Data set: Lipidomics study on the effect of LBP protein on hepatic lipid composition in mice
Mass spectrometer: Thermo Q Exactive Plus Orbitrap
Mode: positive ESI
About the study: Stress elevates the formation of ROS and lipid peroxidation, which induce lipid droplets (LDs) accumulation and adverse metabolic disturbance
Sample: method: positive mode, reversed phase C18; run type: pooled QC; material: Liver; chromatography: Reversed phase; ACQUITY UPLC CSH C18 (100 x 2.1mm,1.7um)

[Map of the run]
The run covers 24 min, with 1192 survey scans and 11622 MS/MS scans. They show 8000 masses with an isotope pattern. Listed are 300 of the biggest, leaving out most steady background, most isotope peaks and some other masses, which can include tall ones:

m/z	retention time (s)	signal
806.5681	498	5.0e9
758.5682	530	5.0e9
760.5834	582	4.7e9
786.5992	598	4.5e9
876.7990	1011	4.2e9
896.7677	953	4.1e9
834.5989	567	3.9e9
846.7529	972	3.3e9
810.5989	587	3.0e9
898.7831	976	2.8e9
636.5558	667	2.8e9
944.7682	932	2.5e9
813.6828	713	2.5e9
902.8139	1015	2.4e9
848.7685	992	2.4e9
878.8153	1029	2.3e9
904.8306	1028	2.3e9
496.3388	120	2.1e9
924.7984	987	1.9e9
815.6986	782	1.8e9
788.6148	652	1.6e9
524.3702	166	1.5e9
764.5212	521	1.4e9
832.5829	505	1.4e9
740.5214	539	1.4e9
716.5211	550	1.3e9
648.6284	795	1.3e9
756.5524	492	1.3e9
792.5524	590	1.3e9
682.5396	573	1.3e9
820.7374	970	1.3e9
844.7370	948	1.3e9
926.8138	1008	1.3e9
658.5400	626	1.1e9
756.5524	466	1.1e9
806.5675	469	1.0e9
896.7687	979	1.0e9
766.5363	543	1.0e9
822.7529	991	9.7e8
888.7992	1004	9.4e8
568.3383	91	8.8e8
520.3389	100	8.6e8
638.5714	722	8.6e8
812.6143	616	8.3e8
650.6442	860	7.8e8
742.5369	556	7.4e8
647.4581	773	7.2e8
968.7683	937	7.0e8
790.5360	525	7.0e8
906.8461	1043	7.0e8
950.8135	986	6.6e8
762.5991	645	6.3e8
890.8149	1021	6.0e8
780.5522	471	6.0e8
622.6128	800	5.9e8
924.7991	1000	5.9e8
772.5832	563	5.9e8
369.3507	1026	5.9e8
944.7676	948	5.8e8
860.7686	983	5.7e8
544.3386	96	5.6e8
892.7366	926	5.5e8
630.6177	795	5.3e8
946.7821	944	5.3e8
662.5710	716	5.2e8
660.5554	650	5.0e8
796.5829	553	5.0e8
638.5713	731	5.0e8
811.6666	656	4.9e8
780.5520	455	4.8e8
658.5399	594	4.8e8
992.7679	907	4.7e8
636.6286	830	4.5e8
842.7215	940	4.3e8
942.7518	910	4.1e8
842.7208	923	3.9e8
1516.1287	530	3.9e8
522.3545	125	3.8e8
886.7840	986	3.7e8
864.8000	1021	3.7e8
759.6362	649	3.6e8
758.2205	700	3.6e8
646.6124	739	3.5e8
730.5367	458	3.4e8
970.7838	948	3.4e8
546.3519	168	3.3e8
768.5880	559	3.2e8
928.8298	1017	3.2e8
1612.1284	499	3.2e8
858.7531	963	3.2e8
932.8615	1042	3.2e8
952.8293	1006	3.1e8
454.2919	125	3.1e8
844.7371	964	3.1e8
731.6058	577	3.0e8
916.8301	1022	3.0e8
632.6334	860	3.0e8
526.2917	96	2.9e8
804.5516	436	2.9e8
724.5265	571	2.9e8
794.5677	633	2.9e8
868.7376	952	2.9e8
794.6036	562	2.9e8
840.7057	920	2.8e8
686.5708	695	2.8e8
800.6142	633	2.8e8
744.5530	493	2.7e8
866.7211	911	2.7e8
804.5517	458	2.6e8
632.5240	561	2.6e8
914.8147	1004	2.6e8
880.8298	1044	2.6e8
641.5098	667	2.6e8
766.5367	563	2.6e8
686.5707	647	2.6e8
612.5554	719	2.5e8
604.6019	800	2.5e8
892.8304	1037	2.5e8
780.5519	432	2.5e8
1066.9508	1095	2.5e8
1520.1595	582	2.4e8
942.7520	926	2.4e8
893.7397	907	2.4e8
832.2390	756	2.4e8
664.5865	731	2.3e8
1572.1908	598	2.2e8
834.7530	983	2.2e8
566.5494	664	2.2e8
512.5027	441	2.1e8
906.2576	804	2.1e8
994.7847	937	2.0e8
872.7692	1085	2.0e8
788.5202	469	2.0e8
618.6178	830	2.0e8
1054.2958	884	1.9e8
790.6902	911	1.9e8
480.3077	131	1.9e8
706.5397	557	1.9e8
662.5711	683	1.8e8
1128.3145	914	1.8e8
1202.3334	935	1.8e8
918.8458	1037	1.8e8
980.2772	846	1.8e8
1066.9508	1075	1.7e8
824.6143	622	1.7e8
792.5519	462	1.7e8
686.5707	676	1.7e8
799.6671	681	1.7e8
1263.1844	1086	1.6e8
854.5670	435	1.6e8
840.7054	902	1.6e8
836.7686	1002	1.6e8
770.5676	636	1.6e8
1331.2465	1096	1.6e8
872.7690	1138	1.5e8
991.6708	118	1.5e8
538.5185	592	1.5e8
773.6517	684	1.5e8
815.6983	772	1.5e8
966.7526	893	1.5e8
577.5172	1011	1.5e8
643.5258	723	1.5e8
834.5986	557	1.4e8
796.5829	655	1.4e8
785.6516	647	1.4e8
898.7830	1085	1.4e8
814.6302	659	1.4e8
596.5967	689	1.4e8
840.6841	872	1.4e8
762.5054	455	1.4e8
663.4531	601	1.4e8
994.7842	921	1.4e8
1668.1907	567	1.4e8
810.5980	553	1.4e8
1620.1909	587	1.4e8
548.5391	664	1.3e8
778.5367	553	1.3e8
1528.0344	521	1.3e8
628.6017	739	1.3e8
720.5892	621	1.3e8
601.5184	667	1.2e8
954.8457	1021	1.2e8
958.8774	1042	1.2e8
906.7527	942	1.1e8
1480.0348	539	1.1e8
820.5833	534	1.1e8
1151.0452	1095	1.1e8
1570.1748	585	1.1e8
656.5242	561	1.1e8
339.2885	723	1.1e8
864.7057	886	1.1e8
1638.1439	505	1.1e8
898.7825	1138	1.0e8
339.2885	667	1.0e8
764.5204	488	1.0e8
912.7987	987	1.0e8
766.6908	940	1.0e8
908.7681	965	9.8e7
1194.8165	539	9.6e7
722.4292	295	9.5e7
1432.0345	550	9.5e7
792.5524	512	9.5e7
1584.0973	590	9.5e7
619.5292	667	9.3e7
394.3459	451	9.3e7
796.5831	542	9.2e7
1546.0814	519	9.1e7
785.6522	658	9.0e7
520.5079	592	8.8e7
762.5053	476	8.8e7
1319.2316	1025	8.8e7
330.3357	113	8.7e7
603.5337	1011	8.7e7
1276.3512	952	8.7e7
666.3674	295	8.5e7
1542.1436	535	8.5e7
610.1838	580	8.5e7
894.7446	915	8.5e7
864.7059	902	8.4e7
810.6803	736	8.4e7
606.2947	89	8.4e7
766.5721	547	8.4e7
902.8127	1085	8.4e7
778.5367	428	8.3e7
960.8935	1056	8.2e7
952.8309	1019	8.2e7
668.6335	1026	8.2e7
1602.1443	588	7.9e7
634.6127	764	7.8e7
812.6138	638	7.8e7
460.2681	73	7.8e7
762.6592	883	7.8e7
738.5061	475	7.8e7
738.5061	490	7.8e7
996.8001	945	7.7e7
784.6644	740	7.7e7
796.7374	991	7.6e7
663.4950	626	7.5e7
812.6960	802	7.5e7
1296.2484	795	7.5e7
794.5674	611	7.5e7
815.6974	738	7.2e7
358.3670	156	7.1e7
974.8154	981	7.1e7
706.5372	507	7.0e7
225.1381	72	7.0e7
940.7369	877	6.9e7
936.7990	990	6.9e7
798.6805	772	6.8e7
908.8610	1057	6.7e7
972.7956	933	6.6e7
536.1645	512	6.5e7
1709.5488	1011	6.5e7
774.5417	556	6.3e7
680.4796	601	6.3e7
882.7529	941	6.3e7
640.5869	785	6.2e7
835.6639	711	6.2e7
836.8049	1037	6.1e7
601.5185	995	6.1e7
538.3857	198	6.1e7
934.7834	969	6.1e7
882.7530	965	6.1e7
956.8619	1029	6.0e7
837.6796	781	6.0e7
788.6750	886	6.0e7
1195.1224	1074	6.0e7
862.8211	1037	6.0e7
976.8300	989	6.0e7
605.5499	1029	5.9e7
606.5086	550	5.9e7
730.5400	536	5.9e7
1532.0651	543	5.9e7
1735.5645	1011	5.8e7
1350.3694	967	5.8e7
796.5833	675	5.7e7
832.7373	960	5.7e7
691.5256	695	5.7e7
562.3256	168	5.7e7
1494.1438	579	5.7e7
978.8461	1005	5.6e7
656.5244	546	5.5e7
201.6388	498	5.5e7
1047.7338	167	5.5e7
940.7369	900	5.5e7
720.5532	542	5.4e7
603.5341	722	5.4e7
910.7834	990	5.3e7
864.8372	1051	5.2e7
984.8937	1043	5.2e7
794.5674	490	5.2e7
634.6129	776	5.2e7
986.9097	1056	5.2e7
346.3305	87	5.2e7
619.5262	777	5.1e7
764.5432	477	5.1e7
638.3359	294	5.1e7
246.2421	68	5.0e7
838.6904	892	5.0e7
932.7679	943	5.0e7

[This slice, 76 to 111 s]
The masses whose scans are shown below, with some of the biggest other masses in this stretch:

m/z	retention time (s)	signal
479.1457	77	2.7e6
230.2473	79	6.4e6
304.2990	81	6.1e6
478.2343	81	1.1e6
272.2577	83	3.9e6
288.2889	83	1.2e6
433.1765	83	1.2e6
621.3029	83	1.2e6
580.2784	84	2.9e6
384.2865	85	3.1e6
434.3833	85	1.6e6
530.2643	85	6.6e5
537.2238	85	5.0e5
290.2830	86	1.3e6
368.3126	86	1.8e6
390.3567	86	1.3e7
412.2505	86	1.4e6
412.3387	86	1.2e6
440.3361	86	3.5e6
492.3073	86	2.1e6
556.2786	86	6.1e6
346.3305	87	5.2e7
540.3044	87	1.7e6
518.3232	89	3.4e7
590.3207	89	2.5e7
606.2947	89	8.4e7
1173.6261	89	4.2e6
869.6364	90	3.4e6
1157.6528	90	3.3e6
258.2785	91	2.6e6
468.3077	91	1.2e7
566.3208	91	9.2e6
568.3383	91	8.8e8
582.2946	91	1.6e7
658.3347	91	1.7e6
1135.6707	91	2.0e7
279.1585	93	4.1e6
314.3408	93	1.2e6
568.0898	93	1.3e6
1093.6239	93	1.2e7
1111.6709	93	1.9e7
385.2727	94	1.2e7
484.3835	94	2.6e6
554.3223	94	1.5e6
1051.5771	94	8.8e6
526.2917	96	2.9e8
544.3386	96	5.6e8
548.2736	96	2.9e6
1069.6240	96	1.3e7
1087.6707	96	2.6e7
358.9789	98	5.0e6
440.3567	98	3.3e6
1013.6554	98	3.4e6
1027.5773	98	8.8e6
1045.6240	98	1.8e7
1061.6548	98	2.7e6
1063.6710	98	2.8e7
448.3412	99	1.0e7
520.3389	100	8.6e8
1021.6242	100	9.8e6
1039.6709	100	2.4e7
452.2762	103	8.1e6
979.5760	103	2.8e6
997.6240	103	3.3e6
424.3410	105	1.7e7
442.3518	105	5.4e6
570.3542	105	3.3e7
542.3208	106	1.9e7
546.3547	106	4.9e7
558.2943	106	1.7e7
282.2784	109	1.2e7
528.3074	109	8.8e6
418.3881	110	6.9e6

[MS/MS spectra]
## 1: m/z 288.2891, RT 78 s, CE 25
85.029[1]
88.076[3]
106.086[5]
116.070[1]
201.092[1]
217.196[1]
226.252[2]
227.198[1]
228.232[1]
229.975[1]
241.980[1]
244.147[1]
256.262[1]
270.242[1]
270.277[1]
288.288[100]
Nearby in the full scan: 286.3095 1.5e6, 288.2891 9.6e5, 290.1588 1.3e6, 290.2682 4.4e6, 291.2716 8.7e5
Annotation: By mass alone: 106.086 C4H12NO2+, 88.076 C4H10NO+, 85.029 C4H5O2+.

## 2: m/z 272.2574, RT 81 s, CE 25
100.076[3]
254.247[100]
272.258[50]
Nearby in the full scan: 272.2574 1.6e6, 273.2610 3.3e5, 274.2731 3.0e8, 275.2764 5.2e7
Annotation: Composition C16H34NO2+; not identified further.

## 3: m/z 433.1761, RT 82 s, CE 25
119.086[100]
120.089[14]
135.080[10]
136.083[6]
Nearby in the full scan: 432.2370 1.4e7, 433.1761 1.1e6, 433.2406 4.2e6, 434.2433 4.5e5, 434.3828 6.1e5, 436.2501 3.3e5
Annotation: By mass alone: 119.086 C9H11+. Tentative formulas, best first: C25H25N2O5+, score 0.11. The spectrum may be mixed.

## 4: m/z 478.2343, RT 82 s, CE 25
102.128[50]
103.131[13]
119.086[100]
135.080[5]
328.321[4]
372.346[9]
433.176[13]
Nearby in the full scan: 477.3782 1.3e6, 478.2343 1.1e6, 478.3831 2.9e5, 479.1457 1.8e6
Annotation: By mass alone: 119.086 C9H11+, 102.128 C6H16N+.

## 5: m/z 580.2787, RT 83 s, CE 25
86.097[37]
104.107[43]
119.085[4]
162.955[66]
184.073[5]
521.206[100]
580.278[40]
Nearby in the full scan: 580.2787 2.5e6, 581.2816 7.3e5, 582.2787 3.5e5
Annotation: Tentatively the lipid LPC 20:5 (C28H48NO7P, [M+K]+). Estimated probability 0.56.
Fragment ions:
  580.278 C28H48KNO7P+ (precursor)
  521.206 C25H39KO7P+
  162.955 C2H5KO4P+
  119.085 C9H11+
  104.107 C5H14NO+
  86.097 C5H12N+

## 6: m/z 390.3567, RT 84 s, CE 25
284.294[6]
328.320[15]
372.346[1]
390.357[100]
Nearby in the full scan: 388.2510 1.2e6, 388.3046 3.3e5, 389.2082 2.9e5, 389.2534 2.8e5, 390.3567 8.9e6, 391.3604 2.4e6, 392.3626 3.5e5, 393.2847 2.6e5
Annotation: Composition C22H48NO4+; not identified further. A better scan would help confirm this.

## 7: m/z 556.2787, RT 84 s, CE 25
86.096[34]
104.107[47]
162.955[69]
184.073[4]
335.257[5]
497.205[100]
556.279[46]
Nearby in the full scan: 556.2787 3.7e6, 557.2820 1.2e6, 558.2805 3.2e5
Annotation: Probably LPC 18:3, C26H48NO7P, as [M+K]+. This ion alone may not settle the call. Estimated probability 0.79.
Fragment ions:
  556.279 C26H48KNO7P+ (precursor)
  497.205 C23H39KO7P+
  162.955 C2H5KO4P+
  104.107 C5H14NO+
  86.096 C5H12N+

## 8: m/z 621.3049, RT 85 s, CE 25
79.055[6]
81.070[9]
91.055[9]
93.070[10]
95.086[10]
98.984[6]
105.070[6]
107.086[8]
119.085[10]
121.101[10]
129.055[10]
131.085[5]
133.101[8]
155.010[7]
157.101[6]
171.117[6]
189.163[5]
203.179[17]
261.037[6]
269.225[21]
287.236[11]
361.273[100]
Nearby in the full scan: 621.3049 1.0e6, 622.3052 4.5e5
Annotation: Composition C29H50O12P+; not identified further.

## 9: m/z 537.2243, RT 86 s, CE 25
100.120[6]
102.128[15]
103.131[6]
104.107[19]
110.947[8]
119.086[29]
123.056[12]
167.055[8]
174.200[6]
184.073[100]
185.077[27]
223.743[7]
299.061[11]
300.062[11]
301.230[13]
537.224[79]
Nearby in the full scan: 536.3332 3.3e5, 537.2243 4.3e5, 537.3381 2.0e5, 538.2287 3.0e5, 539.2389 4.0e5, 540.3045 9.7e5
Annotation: By mass alone: 123.056 C6H7N2O+, 119.086 C9H11+, 104.107 C5H14NO+, 102.128 C6H16N+. Commonly read as 104.107 (choline), though other structures fit.

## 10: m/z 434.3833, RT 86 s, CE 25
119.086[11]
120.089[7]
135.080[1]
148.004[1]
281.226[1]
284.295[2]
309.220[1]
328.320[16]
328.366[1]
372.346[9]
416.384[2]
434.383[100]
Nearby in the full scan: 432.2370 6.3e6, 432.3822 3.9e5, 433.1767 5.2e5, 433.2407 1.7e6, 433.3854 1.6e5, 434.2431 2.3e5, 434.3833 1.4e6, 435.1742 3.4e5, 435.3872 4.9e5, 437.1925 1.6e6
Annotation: Best ion formula, uncertain: C24H52NO5+.

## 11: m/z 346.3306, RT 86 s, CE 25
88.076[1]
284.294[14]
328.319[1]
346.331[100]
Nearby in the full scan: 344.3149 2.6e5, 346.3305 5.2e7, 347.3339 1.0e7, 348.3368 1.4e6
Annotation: Composition C20H44NO3+; not identified further.

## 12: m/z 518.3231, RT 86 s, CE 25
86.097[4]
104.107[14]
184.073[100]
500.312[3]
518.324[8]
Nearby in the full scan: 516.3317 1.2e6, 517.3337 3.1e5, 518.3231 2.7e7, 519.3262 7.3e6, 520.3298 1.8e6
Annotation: Lipid: LPC 18:3 (C26H48NO7P, [M+H]+). The chain is known only by its carbons and double bonds.
Fragment ions:
  518.324 C26H49NO7P+ (precursor)
  184.073 C5H15NO4P+
  104.107 C5H14NO+

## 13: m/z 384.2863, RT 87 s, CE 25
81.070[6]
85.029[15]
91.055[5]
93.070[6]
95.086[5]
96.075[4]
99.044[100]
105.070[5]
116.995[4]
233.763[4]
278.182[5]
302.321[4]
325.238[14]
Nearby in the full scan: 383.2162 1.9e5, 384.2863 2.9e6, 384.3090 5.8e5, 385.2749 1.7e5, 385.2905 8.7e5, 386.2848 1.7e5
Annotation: Tentatively 2-[2-(2-hydroxyethoxy)ethyl-tetradecylamino]ethanol, CCCCCCCCCCCCCCN(CCO)CCOCCO or a related isomer (C20H43NO3, [M+K]+). This ion alone may not settle the call. Estimated probability 0.60.
Fragment ions:
  105.070 C8H9+
  99.044 C5H7O2+
  95.086 C7H11+
  93.070 C7H9+
  91.055 C7H7+
  85.029 C4H5O2+
  81.070 C6H9+

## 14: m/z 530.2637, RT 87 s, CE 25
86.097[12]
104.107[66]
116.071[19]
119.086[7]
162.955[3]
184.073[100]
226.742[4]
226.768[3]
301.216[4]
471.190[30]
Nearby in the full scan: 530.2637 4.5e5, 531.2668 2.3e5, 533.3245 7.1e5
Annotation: Tentatively the lipid LPC 16:2 (C24H46NO7P, [M+K]+). This ion alone may not settle the call. Estimated probability 0.61.
Fragment ions:
  119.086 C9H11+
  116.071 C5H10NO2+
  104.107 C5H14NO+
  86.097 C5H12N+

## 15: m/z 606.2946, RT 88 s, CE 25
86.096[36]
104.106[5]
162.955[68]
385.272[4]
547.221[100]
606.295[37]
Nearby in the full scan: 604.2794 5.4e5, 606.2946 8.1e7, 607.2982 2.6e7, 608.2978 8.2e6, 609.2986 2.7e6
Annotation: Probably LPC 22:6, C30H50NO7P, as [M+K]+. This ion alone may not settle the call. Estimated probability 0.79.
Fragment ions:
  606.295 C30H50KNO7P+ (precursor)
  547.221 C27H41KO7P+
  162.955 C2H5KO4P+
  86.096 C5H12N+

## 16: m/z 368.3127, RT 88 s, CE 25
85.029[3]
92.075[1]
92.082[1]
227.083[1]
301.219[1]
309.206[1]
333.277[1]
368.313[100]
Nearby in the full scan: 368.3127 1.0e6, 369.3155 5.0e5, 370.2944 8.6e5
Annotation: Elutes with scan 13, and the two masses fit one molecule, C20H43NO3, as [M+K]+ there and [M+Na]+ here. So this ion is probably C20H43NNaO3+.

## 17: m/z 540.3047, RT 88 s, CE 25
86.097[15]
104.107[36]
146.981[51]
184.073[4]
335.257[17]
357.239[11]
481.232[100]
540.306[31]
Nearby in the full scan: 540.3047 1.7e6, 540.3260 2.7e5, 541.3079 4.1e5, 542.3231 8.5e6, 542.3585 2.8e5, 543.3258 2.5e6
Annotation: Appears at about the same time as scan 7, and together they fit one molecule, C26H48NO7P, as [M+K]+ there and [M+Na]+ here. Tentatively the lipid LPC 18:3 (C26H48NO7P, [M+Na]+). Estimated probability 0.62.
Fragment ions:
  540.306 C26H48NNaO7P+ (precursor)
  481.232 C23H39NaO7P+
  146.981 C2H5NaO4P+
  104.107 C5H14NO+
  86.097 C5H12N+

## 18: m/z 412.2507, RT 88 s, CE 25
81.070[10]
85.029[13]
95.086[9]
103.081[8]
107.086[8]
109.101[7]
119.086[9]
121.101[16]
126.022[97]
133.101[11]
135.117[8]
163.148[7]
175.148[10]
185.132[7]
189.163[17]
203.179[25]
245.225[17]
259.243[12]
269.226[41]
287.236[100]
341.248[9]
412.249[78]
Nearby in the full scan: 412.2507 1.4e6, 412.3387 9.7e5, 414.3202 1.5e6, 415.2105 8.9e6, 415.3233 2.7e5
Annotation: Tentatively the lipid FA 20:4 amide of taurine (C22H37NO4S, [M+H]+). Estimated probability 0.66.
Fragment ions:
  412.249 C22H38NO4S+ (precursor)
  269.226 C20H29+
  259.243 C19H31+
  203.179 C15H23+
  175.148 C13H19+
  163.148 C12H19+
  135.117 C10H15+
  133.101 C10H13+
  126.022 C2H8NO3S+
  121.101 C9H13+
  119.086 C9H11+
  109.101 C8H13+
  107.086 C8H11+
  95.086 C7H11+
  85.029 C4H5O2+
  81.070 C6H9+

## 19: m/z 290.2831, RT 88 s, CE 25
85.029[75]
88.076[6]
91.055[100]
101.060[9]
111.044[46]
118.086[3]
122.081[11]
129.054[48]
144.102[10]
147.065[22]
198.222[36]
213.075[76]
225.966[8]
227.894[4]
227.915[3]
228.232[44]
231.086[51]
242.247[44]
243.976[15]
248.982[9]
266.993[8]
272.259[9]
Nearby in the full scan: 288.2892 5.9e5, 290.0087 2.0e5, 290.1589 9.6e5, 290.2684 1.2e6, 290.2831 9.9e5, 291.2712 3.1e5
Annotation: Best ion formula, uncertain: C20H36N+. The spectrum may be mixed.

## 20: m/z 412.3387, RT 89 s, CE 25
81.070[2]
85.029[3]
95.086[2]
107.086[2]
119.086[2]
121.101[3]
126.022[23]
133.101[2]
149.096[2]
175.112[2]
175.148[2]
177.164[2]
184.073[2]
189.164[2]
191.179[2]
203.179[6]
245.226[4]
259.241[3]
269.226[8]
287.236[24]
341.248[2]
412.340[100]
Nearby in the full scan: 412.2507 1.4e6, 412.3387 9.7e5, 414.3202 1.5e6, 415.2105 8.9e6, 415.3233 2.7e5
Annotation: Composition C22H47NNaO4+; not identified further. This ion alone may not settle the call. The spectrum may be mixed.

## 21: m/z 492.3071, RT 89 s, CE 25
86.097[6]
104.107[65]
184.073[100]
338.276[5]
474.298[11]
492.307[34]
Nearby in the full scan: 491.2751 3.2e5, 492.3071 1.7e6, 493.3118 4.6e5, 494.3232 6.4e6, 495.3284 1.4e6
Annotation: Elutes with scan 14, and together they fit one molecule, C24H46NO7P, as [M+K]+ there and [M+H]+ here. lysophosphatidylcholine; LPC 16:2; C24H46NO7P; [M+H]+.
Fragment ions:
  492.307 C24H47NO7P+ (precursor)
  474.298 C24H45NO6P+
  184.073 C5H15NO4P+
  104.107 C5H14NO+
  86.097 C5H12N+

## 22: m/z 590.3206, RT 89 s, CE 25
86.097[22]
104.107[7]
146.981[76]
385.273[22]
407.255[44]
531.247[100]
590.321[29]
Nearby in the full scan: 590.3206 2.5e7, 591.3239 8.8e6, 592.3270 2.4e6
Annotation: Elutes with scan 15, and together they fit one molecule, C30H50NO7P, as [M+K]+ there and [M+Na]+ here. Probably LPC 22:6, C30H50NO7P, as [M+Na]+. Estimated probability 0.73.
Fragment ions:
  590.321 C30H50NNaO7P+ (precursor)
  531.247 C27H41NaO7P+
  146.981 C2H5NaO4P+
  104.107 C5H14NO+
  86.097 C5H12N+

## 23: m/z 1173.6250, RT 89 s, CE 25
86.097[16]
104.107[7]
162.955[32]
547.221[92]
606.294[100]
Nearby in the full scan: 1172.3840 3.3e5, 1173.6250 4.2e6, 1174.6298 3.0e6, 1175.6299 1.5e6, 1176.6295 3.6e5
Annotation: Comes out with scan 15, and the two masses fit one molecule, C30H50NO7P, as [M+K]+ there and [2M+K]+ here. So this ion is probably C60H100KN2O14P2+.

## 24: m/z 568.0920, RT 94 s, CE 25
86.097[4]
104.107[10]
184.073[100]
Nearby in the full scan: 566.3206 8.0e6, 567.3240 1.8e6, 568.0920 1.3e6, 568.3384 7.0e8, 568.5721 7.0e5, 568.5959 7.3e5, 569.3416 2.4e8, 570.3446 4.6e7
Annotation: By mass alone: 104.107 C5H14NO+. Tentative formulas, best first: C15H28N3O16P2+, score 0.18. The spectrum may be mixed.

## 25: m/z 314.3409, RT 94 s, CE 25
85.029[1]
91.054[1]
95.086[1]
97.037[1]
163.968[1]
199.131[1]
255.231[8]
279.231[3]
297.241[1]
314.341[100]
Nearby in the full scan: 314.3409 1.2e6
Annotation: By mass alone: 95.086 C7H11+, 91.054 C7H7+, 85.029 C4H5O2+.

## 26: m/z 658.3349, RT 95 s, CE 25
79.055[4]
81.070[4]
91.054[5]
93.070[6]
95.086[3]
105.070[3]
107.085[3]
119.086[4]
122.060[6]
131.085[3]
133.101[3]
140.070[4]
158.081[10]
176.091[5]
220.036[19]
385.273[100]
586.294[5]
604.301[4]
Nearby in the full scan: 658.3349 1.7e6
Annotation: By mass alone: 122.060 C7H8NO+, 93.070 C7H9+, 91.054 C7H7+. Tentative formulas, best first: C32H53NO11P+, score 0.11.

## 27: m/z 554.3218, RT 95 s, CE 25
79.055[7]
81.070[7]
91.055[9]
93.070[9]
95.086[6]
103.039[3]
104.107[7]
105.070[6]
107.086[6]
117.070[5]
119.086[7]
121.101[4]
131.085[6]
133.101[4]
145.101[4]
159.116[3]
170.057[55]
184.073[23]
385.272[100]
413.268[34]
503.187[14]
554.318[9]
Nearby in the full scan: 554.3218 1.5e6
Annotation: By mass alone: 131.085 C10H11+, 119.086 C9H11+, 107.086 C8H11+, 105.070 C8H9+, 104.107 C5H14NO+, 95.086 C7H11+, 93.070 C7H9+, 91.055 C7H7+, 81.070 C6H9+, 79.055 C6H7+. Tentative formulas, best first: C29H49NO7P+, score 0.28; C31H44N3O6+, score 0.08. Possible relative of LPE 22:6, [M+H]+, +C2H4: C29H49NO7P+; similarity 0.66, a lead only.

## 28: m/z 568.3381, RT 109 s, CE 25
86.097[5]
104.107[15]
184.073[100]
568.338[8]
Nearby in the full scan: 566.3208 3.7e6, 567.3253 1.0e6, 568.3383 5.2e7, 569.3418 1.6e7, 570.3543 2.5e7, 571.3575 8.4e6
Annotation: [M+H]+ of LPC 22:6, C30H50NO7P (rule-based lipid annotation).
Fragment ions:
  568.338 C30H51NO7P+ (precursor)
  184.073 C5H15NO4P+
  104.107 C5H14NO+
  86.097 C5H12N+

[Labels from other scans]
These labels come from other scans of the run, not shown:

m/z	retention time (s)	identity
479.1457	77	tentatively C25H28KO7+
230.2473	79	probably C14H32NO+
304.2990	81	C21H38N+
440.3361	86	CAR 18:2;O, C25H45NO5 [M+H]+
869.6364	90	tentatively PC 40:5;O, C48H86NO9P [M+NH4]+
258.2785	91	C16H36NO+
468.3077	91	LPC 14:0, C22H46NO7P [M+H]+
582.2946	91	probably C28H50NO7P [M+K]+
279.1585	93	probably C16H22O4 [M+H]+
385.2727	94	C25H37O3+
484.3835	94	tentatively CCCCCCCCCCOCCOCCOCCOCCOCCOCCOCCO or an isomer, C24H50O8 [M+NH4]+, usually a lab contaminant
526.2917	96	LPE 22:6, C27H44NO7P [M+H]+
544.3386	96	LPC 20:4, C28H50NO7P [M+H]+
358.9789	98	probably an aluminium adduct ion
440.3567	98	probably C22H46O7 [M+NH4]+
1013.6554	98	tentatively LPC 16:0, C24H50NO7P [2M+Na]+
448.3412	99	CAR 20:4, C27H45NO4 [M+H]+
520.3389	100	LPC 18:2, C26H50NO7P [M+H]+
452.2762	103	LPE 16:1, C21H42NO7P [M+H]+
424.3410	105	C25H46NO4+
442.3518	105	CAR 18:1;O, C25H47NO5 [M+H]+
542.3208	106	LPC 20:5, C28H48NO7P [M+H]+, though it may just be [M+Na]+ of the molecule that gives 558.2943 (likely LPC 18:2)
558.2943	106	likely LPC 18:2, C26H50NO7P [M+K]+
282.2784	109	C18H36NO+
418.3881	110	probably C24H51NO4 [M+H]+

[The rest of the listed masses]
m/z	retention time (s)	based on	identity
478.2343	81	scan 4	not assigned
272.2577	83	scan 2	probably C16H34NO2+
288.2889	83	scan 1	not assigned
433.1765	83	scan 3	not assigned
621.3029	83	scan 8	probably C29H50O12P+
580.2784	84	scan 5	tentatively LPC 20:5, C28H48NO7P [M+K]+
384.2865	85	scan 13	tentatively 2-[2-(2-hydroxyethoxy)ethyl-tetradecylamino]ethanol or an isomer, C20H43NO3 [M+K]+, usually a lab contaminant
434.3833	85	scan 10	tentatively C24H52NO5+
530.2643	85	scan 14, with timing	probably [M+K]+ of the molecule that gives 492.3073 (LPC 16:2)
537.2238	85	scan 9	not assigned
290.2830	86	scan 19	tentatively C20H36N+ (the spectrum may be mixed)
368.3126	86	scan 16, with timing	probably [M+Na]+ of the molecule that gives 384.2865 (C20H43NO3), usually a lab contaminant
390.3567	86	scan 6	probably C22H48NO4+
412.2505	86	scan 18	tentatively FA 20:4 amide of taurine, C22H37NO4S [M+H]+
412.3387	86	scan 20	probably C22H47NNaO4+ (the spectrum may be mixed)
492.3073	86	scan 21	LPC 16:2, C24H46NO7P [M+H]+
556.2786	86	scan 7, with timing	probably [M+K]+ of the molecule that gives 518.3232 (LPC 18:3)
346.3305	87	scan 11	probably C20H44NO3+
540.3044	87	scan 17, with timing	probably [M+Na]+ of the molecule that gives 518.3232 (LPC 18:3)
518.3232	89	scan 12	LPC 18:3, C26H48NO7P [M+H]+
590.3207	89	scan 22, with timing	probably [M+Na]+ of the molecule that gives 568.3383 (LPC 22:6)
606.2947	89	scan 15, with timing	probably [M+K]+ of the molecule that gives 568.3383 (LPC 22:6)
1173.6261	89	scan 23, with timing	probably [2M+K]+ of the molecule that gives 568.3383 (LPC 22:6)
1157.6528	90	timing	probably [2M+Na]+ of the molecule that gives 568.3383 (LPC 22:6)
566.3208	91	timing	probably [M+Na]+ of the molecule that gives 582.2946 (C28H50NO7P)
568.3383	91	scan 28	LPC 22:6, C30H50NO7P [M+H]+
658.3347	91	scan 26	not assigned
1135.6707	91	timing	probably [2M+H]+ of the molecule that gives 568.3383 (LPC 22:6)
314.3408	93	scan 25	not assigned
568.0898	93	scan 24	not assigned
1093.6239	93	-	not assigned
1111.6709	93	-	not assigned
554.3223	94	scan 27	not assigned
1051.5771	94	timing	probably [2M+H]+ of the molecule that gives 526.2917 (LPE 22:6)
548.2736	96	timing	probably [M+Na]+ of the molecule that gives 526.2917 (LPE 22:6)
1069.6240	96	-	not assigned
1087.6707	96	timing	probably [2M+H]+ of the molecule that gives 544.3386 (LPC 20:4)
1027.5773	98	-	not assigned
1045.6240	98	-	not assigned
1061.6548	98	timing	probably [2M+Na]+ of the molecule that gives 520.3389 (LPC 18:2)
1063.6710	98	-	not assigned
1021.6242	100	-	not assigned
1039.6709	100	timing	probably [2M+H]+ of the molecule that gives 520.3389 (LPC 18:2)
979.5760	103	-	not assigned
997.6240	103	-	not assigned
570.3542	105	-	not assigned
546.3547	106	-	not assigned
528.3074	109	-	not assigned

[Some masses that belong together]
- At 85 s, 2 masses probably come from one molecule, tentatively 2-[2-(2-hydroxyethoxy)ethyl-tetradecylamino]ethanol or an isomer (C20H43NO3), usually a lab contaminant: 384.2865 [M+K]+ and 368.3126 [M+Na]+.
- At 86 s, 2 masses probably come from one molecule, LPC 16:2 (C24H46NO7P): 492.3073 [M+H]+ and 530.2643 [M+K]+.
- At 89 s, 3 masses probably come from one molecule, LPC 18:3 (C26H48NO7P): 518.3232 [M+H]+, 540.3044 [M+Na]+ and 556.2786 [M+K]+.
- At 91 s, 6 masses probably come from one molecule, LPC 22:6 (C30H50NO7P): 568.3383 [M+H]+, 590.3207 [M+Na]+, 606.2947 [M+K]+, 1135.6707 [2M+H]+, 1157.6528 [2M+Na]+ and 1173.6261 [2M+K]+.
- At 91 s, 2 masses probably come from one molecule, C28H50NO7P: 582.2946 [M+K]+ and 566.3208 [M+Na]+.
- At 96 s, 2 masses probably come from one molecule, LPC 20:4 (C28H50NO7P): 544.3386 [M+H]+ and 1087.6707 [2M+H]+.
- At 96 s, 3 masses probably come from one molecule, LPE 22:6 (C27H44NO7P): 526.2917 [M+H]+, 548.2736 [M+Na]+ and 1051.5771 [2M+H]+.
- At 100 s, 3 masses probably come from one molecule, LPC 18:2 (C26H50NO7P): 520.3389 [M+H]+, 1039.6709 [2M+H]+ and 1061.6548 [2M+Na]+.